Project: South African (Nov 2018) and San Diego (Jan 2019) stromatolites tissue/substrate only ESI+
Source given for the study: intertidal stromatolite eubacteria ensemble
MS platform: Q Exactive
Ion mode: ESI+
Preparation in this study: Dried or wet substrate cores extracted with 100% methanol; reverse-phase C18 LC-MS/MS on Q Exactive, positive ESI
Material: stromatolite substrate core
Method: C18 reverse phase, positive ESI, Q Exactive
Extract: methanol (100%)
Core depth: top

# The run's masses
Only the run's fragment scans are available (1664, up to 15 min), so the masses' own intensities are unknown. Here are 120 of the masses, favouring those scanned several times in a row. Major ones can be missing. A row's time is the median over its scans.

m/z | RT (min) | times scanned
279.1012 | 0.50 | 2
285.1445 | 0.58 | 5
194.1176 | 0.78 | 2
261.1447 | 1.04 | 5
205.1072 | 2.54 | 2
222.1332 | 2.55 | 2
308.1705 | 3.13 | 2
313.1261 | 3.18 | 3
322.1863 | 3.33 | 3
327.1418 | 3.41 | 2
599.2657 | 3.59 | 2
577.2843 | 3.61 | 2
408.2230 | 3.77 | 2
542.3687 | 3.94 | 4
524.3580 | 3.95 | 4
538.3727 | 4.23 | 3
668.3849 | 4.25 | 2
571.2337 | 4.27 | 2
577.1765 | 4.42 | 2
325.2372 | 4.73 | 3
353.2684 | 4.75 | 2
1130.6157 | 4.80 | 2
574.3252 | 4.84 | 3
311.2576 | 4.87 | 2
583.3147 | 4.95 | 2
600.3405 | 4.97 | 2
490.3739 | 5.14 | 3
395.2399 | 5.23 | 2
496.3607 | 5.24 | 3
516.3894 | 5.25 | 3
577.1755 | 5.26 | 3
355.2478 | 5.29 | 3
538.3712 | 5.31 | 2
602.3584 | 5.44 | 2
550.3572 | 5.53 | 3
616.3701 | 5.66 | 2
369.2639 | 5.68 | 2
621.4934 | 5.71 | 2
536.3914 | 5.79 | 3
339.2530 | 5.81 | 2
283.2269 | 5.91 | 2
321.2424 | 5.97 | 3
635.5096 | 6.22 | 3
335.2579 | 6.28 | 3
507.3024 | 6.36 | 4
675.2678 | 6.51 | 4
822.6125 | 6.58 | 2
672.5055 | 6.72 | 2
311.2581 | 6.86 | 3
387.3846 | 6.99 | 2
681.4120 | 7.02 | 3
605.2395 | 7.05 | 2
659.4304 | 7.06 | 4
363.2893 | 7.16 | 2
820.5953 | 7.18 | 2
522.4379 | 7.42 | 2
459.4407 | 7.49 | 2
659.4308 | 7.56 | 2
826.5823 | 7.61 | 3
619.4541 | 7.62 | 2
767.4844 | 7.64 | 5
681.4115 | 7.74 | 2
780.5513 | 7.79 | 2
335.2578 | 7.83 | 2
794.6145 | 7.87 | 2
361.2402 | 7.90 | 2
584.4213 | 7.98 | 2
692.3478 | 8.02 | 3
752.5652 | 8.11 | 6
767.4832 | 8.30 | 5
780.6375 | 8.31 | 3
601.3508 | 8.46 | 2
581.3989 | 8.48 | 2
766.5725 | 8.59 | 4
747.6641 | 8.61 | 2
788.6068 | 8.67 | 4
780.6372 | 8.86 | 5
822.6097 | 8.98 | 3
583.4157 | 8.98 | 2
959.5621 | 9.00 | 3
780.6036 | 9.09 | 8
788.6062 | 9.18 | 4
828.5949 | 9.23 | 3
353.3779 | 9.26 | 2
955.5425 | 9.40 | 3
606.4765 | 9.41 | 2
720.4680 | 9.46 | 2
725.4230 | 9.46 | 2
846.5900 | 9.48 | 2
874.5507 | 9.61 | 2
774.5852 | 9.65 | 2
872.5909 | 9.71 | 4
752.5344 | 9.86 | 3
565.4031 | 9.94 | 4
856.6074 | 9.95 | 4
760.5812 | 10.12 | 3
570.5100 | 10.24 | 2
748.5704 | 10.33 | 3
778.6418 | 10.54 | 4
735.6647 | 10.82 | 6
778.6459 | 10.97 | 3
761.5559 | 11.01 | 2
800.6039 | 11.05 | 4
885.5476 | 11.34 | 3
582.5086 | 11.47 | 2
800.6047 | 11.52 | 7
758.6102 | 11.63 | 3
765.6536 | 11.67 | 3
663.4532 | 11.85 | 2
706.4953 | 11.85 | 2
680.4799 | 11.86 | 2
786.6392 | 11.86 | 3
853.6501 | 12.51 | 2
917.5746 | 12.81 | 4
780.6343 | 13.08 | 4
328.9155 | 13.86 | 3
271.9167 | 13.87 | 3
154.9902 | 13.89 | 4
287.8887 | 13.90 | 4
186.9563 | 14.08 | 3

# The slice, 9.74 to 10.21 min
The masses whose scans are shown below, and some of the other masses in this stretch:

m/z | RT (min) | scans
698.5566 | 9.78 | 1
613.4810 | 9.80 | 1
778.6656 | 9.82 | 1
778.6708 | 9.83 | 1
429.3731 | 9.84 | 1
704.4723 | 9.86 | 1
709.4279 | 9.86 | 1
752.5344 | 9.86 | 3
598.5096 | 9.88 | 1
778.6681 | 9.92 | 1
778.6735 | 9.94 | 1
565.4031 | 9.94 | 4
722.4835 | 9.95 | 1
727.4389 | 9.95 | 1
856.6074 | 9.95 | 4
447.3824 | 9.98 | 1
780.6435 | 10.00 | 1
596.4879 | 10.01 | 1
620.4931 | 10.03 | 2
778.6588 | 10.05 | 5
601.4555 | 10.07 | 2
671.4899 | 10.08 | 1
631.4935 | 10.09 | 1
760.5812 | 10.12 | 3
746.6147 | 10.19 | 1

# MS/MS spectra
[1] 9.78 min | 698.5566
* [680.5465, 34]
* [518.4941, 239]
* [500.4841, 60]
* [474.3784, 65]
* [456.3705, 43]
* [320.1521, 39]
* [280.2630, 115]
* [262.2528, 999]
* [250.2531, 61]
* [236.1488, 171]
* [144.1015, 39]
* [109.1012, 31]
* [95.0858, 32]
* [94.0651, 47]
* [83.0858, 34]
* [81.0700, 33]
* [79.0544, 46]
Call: Likely formula C40H75NO8 ([M+H]+, ion C40H76NO8+). Likely class: Sphingolipids.
Assigned peaks:
- 79.0544 C6H7+
- 94.0651 C6H8N+
- 236.1488 C10H22NO5+
- 250.2531 C17H32N+
- 262.2528 C18H32N+
- 280.2630 C18H34NO+
- 474.3784 C26H52NO6+
- 500.4841 C34H62NO+
- 518.4941 C34H64NO2+

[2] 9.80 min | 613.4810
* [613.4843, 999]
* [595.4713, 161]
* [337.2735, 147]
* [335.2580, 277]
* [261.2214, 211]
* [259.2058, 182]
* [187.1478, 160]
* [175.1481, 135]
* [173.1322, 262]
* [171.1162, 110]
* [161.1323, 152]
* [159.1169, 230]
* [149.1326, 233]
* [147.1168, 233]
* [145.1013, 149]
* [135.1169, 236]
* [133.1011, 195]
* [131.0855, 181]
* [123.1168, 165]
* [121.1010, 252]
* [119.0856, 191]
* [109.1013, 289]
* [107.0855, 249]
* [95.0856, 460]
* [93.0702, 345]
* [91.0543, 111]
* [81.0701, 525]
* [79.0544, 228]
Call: Likely formula C39H64O5 ([M+H]+, ion C39H65O5+). Likely class: Glycerolipids.
Assigned peaks:
- 79.0544 C6H7+
- 81.0701 C6H9+
- 91.0543 C7H7+
- 93.0702 C7H9+
- 95.0856 C7H11+
- 107.0855 C8H11+
- 109.1013 C8H13+
- 119.0856 C9H11+
- 121.1010 C9H13+
- 123.1168 C9H15+
- 131.0855 C10H11+
- 133.1011 C10H13+
- 135.1169 C10H15+
- 145.1013 C11H13+
- 147.1168 C11H15+
- 149.1326 C11H17+
- 159.1169 C12H15+
- 161.1323 C12H17+
- 171.1162 C13H15+
- 173.1322 C13H17+
- 175.1481 C13H19+
- 187.1478 C14H19+
- 259.2058 C18H27O+
- 261.2214 C18H29O+
- 335.2580 C21H35O3+
- 337.2735 C21H37O3+
- 595.4713 C39H63O4+
- 613.4843 C39H65O5+ precursor

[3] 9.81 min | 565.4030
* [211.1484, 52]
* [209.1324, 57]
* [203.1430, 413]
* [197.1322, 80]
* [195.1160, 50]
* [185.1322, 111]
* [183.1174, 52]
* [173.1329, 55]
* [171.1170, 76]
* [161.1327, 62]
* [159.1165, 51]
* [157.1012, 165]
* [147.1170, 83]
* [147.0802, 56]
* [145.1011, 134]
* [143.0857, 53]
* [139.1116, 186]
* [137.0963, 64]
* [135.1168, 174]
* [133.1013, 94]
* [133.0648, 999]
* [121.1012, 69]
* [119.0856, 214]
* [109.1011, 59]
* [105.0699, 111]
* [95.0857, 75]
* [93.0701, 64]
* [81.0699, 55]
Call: C40H52O2, seen as [M+H]+. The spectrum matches Canthaxanthin (Euglenanone), CC(C=CC=C(C)C=CC1=C(C)C(=O)CCC1(C)C)=CC=CC=C(C)C=CC=C(C)C=CC1=C(C)C(=O)CCC1(C)C (MSI level 2). Belongs to Lipids and lipid-like molecules / Prenol lipids.
Assigned peaks:
- 81.0699 C6H9+
- 93.0701 C7H9+
- 95.0857 C7H11+
- 105.0699 C8H9+
- 109.1011 C8H13+
- 119.0856 C9H11+
- 121.1012 C9H13+
- 133.0648 C9H9O+
- 133.1013 C10H13+
- 137.0963 C9H13O+
- 139.1116 C9H15O+
- 143.0857 C11H11+
- 145.1011 C11H13+
- 147.0802 C10H11O+
- 147.1170 C11H15+
- 157.1012 C12H13+
- 159.1165 C12H15+
- 171.1170 C13H15+
- 173.1329 C13H17+
- 183.1174 C14H15+
- 185.1322 C14H17+
- 195.1160 C15H15+
- 197.1322 C15H17+
- 203.1430 C14H19O+
- 209.1324 C16H17+
- 211.1484 C16H19+

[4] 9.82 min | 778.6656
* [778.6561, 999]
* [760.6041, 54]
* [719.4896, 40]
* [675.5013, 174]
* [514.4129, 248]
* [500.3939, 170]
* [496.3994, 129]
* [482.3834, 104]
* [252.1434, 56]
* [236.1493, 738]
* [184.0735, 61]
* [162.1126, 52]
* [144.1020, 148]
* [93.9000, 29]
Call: Small ions: 162.1126 C7H16NO3+, 144.1020 C7H14NO2+.

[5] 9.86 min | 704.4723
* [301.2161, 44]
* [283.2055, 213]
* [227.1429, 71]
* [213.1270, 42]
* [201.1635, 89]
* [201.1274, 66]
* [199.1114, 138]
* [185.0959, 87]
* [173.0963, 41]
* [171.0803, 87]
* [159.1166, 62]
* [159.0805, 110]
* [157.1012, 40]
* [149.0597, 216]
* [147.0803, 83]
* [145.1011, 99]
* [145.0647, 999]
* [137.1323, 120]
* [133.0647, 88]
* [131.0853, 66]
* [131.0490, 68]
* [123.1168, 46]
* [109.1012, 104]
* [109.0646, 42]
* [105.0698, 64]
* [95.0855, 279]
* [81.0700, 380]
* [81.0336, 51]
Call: Tentative formulas, best first: C40H66NO9+, score 0.72. The first would be C40H65NO9 as [M+H]+. If C40H66NO9+: assigned product ions: 301.2161 C20H29O2+, 283.2055 C20H27O+, 227.1429 C16H19O+, 213.1270 C15H17O+, 201.1635 C15H21+, 201.1274 C14H17O+, 199.1114 C14H15O+, 185.0959 C13H13O+, 173.0963 C12H13O+, 171.0803 C12H11O+, 159.1166 C12H15+, 159.0805 C11H11O+, 149.0597 C9H9O2+, 147.0803 C10H11O+, 145.1011 C11H13+, 145.0647 C10H9O+, 137.1323 C10H17+, 133.0647 C9H9O+, 131.0853 C10H11+, 131.0490 C9H7O+, 123.1168 C9H15+, 109.1012 C8H13+, 109.0646 C7H9O+, 105.0698 C8H9+, 95.0855 C7H11+, 81.0700 C6H9+, 81.0336 C5H5O+.

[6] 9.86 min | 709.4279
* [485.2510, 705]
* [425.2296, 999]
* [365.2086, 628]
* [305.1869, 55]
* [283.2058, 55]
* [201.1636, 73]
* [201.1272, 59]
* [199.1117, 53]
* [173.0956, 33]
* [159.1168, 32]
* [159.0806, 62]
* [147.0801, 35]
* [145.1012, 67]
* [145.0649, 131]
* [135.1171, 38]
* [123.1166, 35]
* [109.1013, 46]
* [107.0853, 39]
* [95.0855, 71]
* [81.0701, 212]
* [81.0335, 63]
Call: Small ions: 145.1012 C11H13+, 95.0855 C7H11+, 81.0701 C6H9+, 81.0335 C5H5O+. Tentative formulas, best first: C35H66O12P+, score 0.27; C40H62NaO9+, score 0.10.

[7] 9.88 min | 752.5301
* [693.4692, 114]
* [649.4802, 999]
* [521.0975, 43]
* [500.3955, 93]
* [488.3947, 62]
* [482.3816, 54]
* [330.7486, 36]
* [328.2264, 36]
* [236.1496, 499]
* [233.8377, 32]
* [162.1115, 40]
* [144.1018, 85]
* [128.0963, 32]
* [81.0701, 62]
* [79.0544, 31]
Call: Small ions: 144.1018 C7H14NO2+, 81.0701 C6H9+.

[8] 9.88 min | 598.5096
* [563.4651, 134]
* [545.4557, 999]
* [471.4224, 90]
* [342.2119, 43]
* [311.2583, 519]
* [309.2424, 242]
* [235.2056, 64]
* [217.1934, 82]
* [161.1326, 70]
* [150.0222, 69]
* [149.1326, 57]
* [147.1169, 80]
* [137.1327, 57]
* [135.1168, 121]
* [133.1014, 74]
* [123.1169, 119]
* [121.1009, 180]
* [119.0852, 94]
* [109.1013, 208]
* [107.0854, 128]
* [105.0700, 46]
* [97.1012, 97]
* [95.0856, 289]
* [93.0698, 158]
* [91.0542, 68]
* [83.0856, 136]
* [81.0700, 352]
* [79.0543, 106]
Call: Small ions: 161.1326 C12H17+, 149.1326 C11H17+, 147.1169 C11H15+, 137.1327 C10H17+, 135.1168 C10H15+, 133.1014 C10H13+, 123.1169 C9H15+, 121.1009 C9H13+, 119.0852 C9H11+, 109.1013 C8H13+, 107.0854 C8H11+, 97.1012 C7H13+, 95.0856 C7H11+, 93.0698 C7H9+, 91.0542 C7H7+, 83.0856 C6H11+, 81.0700 C6H9+, 79.0543 C6H7+.

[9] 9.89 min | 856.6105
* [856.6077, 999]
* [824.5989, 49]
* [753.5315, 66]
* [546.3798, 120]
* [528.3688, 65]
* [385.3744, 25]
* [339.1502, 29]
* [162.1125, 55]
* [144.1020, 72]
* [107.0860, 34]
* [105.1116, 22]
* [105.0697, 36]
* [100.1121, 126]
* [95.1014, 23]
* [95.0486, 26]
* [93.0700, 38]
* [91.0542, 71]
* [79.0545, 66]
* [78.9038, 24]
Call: Ion formula probably C54H82NO7+.
Assigned peaks:
- 79.0545 C6H7+
- 91.0542 C7H7+
- 93.0700 C7H9+
- 95.0486 C6H7O+
- 100.1121 C6H14N+
- 105.0697 C8H9+
- 107.0860 C8H11+
- 144.1020 C7H14NO2+
- 162.1125 C7H16NO3+
- 528.3688 C32H50NO5+
- 546.3798 C32H52NO6+
- 753.5315 C49H71NO5+•
- 856.6077 C54H82NO7+ precursor

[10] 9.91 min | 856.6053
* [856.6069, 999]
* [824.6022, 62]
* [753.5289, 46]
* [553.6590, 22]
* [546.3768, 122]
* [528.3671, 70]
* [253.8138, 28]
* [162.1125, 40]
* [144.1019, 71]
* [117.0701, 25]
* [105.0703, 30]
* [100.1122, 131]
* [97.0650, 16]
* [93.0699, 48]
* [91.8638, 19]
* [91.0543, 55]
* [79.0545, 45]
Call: Ion formula probably C54H82NO7+.
Assigned peaks:
- 79.0545 C6H7+
- 91.0543 C7H7+
- 93.0699 C7H9+
- 97.0650 C6H9O+
- 100.1122 C6H14N+
- 105.0703 C8H9+
- 117.0701 C9H9+
- 144.1019 C7H14NO2+
- 162.1125 C7H16NO3+
- 528.3671 C32H50NO5+
- 546.3768 C32H52NO6+
- 856.6069 C54H82NO7+ precursor

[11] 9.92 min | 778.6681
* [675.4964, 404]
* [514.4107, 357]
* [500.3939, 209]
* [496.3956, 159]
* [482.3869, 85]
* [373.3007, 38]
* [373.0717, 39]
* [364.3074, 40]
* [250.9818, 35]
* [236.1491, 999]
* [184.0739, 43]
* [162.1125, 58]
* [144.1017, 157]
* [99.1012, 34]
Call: Small ions: 162.1125 C7H16NO3+, 144.1017 C7H14NO2+.

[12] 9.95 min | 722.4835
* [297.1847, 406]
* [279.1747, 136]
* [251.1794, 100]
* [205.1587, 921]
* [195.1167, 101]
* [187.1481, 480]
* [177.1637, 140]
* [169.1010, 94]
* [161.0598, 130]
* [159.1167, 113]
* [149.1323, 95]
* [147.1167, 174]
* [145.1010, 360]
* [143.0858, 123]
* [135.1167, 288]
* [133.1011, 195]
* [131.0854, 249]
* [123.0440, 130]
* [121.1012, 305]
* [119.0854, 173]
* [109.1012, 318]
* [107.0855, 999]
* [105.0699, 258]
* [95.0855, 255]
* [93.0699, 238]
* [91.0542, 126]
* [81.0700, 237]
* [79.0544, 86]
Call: Likely formula C40H64O10 ([M+NH4]+, ion C40H68NO10+).
Assigned peaks:
- 79.0544 C6H7+
- 81.0700 C6H9+
- 91.0542 C7H7+
- 93.0699 C7H9+
- 95.0855 C7H11+
- 105.0699 C8H9+
- 107.0855 C8H11+
- 109.1012 C8H13+
- 119.0854 C9H11+
- 121.1012 C9H13+
- 123.0440 C7H7O2+
- 131.0854 C10H11+
- 133.1011 C10H13+
- 135.1167 C10H15+
- 143.0858 C11H11+
- 145.1010 C11H13+
- 147.1167 C11H15+
- 149.1323 C11H17+
- 159.1167 C12H15+
- 161.0598 C10H9O2+
- 169.1010 C13H13+
- 177.1637 C13H21+
- 187.1481 C14H19+
- 195.1167 C15H15+
- 205.1587 C14H21O+
- 251.1794 C19H23+
- 279.1747 C20H23O+
- 297.1847 C20H25O2+

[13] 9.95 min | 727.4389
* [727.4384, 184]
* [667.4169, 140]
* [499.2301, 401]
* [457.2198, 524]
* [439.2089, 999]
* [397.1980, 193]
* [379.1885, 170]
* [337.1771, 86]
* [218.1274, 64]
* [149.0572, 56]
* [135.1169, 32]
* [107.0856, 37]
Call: Appears at about the same time as scan 12, and together they fit one molecule, C40H64O10, as [M+NH4]+ there and [M+Na]+ here. So this ion is probably C40H64NaO10+.
Assigned peaks:
- 149.0572 C7H10NaO2+
- 337.1771 C20H26NaO3+
- 379.1885 C22H28NaO4+
- 397.1980 C22H30NaO5+
- 439.2089 C24H32NaO6+
- 457.2198 C24H34NaO7+
- 499.2301 C26H36NaO8+
- 667.4169 C38H60NaO8+
- 727.4384 C40H64NaO10+ precursor

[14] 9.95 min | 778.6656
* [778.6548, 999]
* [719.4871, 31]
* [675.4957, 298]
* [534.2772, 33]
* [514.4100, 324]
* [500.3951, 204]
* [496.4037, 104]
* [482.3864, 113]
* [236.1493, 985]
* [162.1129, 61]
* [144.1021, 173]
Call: Small ions: 162.1129 C7H16NO3+, 144.1021 C7H14NO2+.

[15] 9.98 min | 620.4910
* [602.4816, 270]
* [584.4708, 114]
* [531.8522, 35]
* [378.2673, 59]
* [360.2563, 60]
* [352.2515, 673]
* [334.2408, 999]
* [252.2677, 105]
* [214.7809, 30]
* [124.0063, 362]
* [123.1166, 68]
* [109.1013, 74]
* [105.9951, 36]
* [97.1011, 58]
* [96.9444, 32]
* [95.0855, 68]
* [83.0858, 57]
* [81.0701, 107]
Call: Likely formula C34H69NO6S ([M+H]+, ion C34H70NO6S+). Likely class: Fatty Acyls.
Assigned peaks:
- 81.0701 C6H9+
- 83.0858 C6H11+
- 95.0855 C7H11+
- 97.1011 C7H13+
- 109.1013 C8H13+
- 123.1166 C9H15+
- 124.0063 C2H6NO3S+
- 252.2677 C17H34N+
- 334.2408 C17H36NO3S+
- 352.2515 C17H38NO4S+
- 360.2563 C19H38NO3S+
- 378.2673 C19H40NO4S+
- 584.4708 C34H66NO4S+
- 602.4816 C34H68NO5S+
Possible structures for C34H69NO6S [M+H]+ (probability):
- Sulfobacin A, CC(C)CCCCCCCCCCCC(O)CC(=O)NC(CS(=O)(=O)O)C(O)CCCCCCCCCCCC(C)C: 41%
- CCCCCCCCCCCCCCCC(O)C(=O)NC(CS(=O)(=O)O)C(O)CCCCCCCCCCCCCC: 8%
- something else: 51%

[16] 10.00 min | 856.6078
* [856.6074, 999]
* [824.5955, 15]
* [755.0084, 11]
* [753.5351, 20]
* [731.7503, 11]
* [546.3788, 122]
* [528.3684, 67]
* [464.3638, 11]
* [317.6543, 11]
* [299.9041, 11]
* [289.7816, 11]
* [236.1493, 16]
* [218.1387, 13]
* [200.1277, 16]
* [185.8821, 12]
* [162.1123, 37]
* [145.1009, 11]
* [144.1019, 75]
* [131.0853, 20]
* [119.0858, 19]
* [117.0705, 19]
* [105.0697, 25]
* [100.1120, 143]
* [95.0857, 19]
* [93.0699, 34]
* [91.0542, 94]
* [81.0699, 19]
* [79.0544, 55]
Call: DGTS 44:12, C54H81NO7, [M+H]+; DGTS or DGTA betaine lipid by its class-specific fragments. Only the total of carbons and double bonds is known.
Assigned peaks:
- 79.0544 C6H7+
- 81.0699 C6H9+
- 91.0542 C7H7+
- 93.0699 C7H9+
- 95.0857 C7H11+
- 100.1120 C6H14N+
- 105.0697 C8H9+
- 117.0705 C9H9+
- 119.0858 C9H11+
- 131.0853 C10H11+
- 144.1019 C7H14NO2+
- 145.1009 C11H13+
- 162.1123 C7H16NO3+
- 200.1277 C10H18NO3+
- 218.1387 C10H20NO4+
- 236.1493 C10H22NO5+
- 528.3684 C32H50NO5+
- 546.3788 C32H52NO6+
- 753.5351 C49H71NO5+•
- 856.6074 C54H82NO7+ precursor

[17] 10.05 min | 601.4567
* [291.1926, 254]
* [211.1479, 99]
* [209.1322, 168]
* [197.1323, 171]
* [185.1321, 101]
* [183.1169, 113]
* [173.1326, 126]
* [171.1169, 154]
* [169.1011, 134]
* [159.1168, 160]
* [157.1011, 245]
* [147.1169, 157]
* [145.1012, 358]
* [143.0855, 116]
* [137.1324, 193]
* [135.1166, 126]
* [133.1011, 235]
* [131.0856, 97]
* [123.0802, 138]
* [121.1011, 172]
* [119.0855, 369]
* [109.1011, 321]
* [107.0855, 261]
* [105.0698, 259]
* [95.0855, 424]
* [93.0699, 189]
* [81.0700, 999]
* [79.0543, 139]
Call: Tentative formulas, best first: C36H61N2O5+, score 0.64. If C36H61N2O5+: assigned ions: 291.1926 C13H27N2O5+, 211.1479 C16H19+, 209.1322 C16H17+, 197.1323 C15H17+, 185.1321 C14H17+, 183.1169 C14H15+, 173.1326 C13H17+, 171.1169 C13H15+, 169.1011 C13H13+, 159.1168 C12H15+, 157.1011 C12H13+, 147.1169 C11H15+, 145.1012 C11H13+, 143.0855 C11H11+, 137.1324 C10H17+, 135.1166 C10H15+, 133.1011 C10H13+, 131.0856 C10H11+, 123.0802 C8H11O+, 121.1011 C9H13+, 119.0855 C9H11+, 109.1011 C8H13+, 107.0855 C8H11+, 105.0698 C8H9+, 95.0855 C7H11+, 93.0699 C7H9+, 81.0700 C6H9+, 79.0543 C6H7+.

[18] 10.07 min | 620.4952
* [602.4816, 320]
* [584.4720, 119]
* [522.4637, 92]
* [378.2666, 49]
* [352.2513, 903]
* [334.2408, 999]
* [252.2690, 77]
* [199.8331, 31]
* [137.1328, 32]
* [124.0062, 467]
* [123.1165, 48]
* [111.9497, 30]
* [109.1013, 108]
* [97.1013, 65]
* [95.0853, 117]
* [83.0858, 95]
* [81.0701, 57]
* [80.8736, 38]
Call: [M+H]+ of C34H69NO6S; a weak lead is Sulfobacin A, CC(C)CCCCCCCCCCCC(O)CC(=O)NC(CS(=O)(=O)O)C(O)CCCCCCCCCCCC(C)C or something close to it. Likely class: Fatty Acyls.
Assigned peaks:
- 81.0701 C6H9+
- 83.0858 C6H11+
- 95.0853 C7H11+
- 97.1013 C7H13+
- 109.1013 C8H13+
- 123.1165 C9H15+
- 124.0062 C2H6NO3S+
- 252.2690 C17H34N+
- 334.2408 C17H36NO3S+
- 352.2513 C17H38NO4S+
- 378.2666 C19H40NO4S+
- 584.4720 C34H66NO4S+
- 602.4816 C34H68NO5S+

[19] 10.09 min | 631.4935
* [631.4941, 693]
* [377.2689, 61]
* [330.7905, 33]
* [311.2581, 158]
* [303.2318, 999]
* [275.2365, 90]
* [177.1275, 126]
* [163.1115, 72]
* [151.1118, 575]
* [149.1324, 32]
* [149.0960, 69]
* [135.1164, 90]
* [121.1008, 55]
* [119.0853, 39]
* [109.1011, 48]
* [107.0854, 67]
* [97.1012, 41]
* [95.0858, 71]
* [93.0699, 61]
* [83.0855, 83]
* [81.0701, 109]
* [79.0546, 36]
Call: Tentative formulas, best first: C39H67O6+, score 0.83. The first would be C39H66O6 as [M+H]+. If C39H67O6+: assigned product ions: 377.2689 C23H37O4+, 311.2581 C19H35O3+, 303.2318 C20H31O2+, 275.2365 C19H31O+, 177.1275 C12H17O+, 163.1115 C11H15O+, 151.1118 C10H15O+, 149.0960 C10H13O+, 135.1164 C10H15+, 121.1008 C9H13+, 109.1011 C8H13+, 107.0854 C8H11+, 97.1012 C7H13+, 95.0858 C7H11+, 93.0699 C7H9+, 83.0855 C6H11+, 81.0701 C6H9+.

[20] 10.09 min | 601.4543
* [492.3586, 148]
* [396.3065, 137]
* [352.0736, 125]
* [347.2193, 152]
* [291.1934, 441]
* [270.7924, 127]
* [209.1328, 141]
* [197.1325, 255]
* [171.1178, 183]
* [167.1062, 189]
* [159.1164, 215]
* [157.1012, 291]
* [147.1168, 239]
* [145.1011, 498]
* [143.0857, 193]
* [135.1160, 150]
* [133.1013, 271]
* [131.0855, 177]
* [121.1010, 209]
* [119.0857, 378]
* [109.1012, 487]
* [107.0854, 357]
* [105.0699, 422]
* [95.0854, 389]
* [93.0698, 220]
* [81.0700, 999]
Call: Small ions: 159.1164 C12H15+, 157.1012 C12H13+, 147.1168 C11H15+, 145.1011 C11H13+, 143.0857 C11H11+, 133.1013 C10H13+, 131.0855 C10H11+, 121.1010 C9H13+, 119.0857 C9H11+, 109.1012 C8H13+, 107.0854 C8H11+, 105.0699 C8H9+, 95.0854 C7H11+, 93.0698 C7H9+, 81.0700 C6H9+.

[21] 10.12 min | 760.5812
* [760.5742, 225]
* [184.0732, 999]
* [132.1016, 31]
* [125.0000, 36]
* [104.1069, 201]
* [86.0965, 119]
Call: [M+H]+ of PC 34:1, C42H82NO8P (rule-based lipid annotation).
Assigned peaks:
- 86.0965 C5H12N+
- 104.1069 C5H14NO+
- 184.0732 C5H15NO4P+

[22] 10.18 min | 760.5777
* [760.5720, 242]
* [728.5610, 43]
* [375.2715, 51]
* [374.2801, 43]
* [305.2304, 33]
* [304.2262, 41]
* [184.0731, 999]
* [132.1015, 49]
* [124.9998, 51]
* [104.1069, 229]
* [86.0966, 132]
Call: Small ions: 104.1069 C5H14NO+, 86.0966 C5H12N+.

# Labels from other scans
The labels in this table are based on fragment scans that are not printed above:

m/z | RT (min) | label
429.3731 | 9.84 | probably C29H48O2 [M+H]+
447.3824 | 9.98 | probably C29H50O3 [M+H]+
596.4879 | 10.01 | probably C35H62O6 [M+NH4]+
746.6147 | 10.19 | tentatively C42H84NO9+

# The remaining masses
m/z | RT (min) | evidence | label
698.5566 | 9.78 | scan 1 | probably C40H75NO8 [M+H]+
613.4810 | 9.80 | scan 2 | probably C39H64O5 [M+H]+
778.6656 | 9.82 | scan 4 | no label
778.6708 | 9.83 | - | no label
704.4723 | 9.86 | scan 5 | no label
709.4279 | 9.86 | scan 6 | no label
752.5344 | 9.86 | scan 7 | no label
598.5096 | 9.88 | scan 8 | no label
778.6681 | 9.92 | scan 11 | no label
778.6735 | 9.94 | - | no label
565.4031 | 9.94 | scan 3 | putatively Canthaxanthin (Euglenanone), C40H52O2 [M+H]+
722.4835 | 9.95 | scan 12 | probably C40H64O10 [M+NH4]+
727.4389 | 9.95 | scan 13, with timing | probably [M+Na]+ of the molecule that gives 722.4835 (C40H64O10)
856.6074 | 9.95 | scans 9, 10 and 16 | DGTS 44:12, C54H81NO7 [M+H]+
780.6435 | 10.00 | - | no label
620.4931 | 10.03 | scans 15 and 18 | tentatively Sulfobacin A or an isomer, C34H69NO6S [M+H]+
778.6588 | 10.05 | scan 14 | no label
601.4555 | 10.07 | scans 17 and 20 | no label
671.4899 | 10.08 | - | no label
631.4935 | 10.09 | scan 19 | no label
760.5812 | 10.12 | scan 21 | PC 34:1, C42H82NO8P [M+H]+

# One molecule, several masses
- At 9.95 min, 2 masses probably come from one molecule, C40H64O10: 722.4835 [M+NH4]+ and 727.4389 [M+Na]+.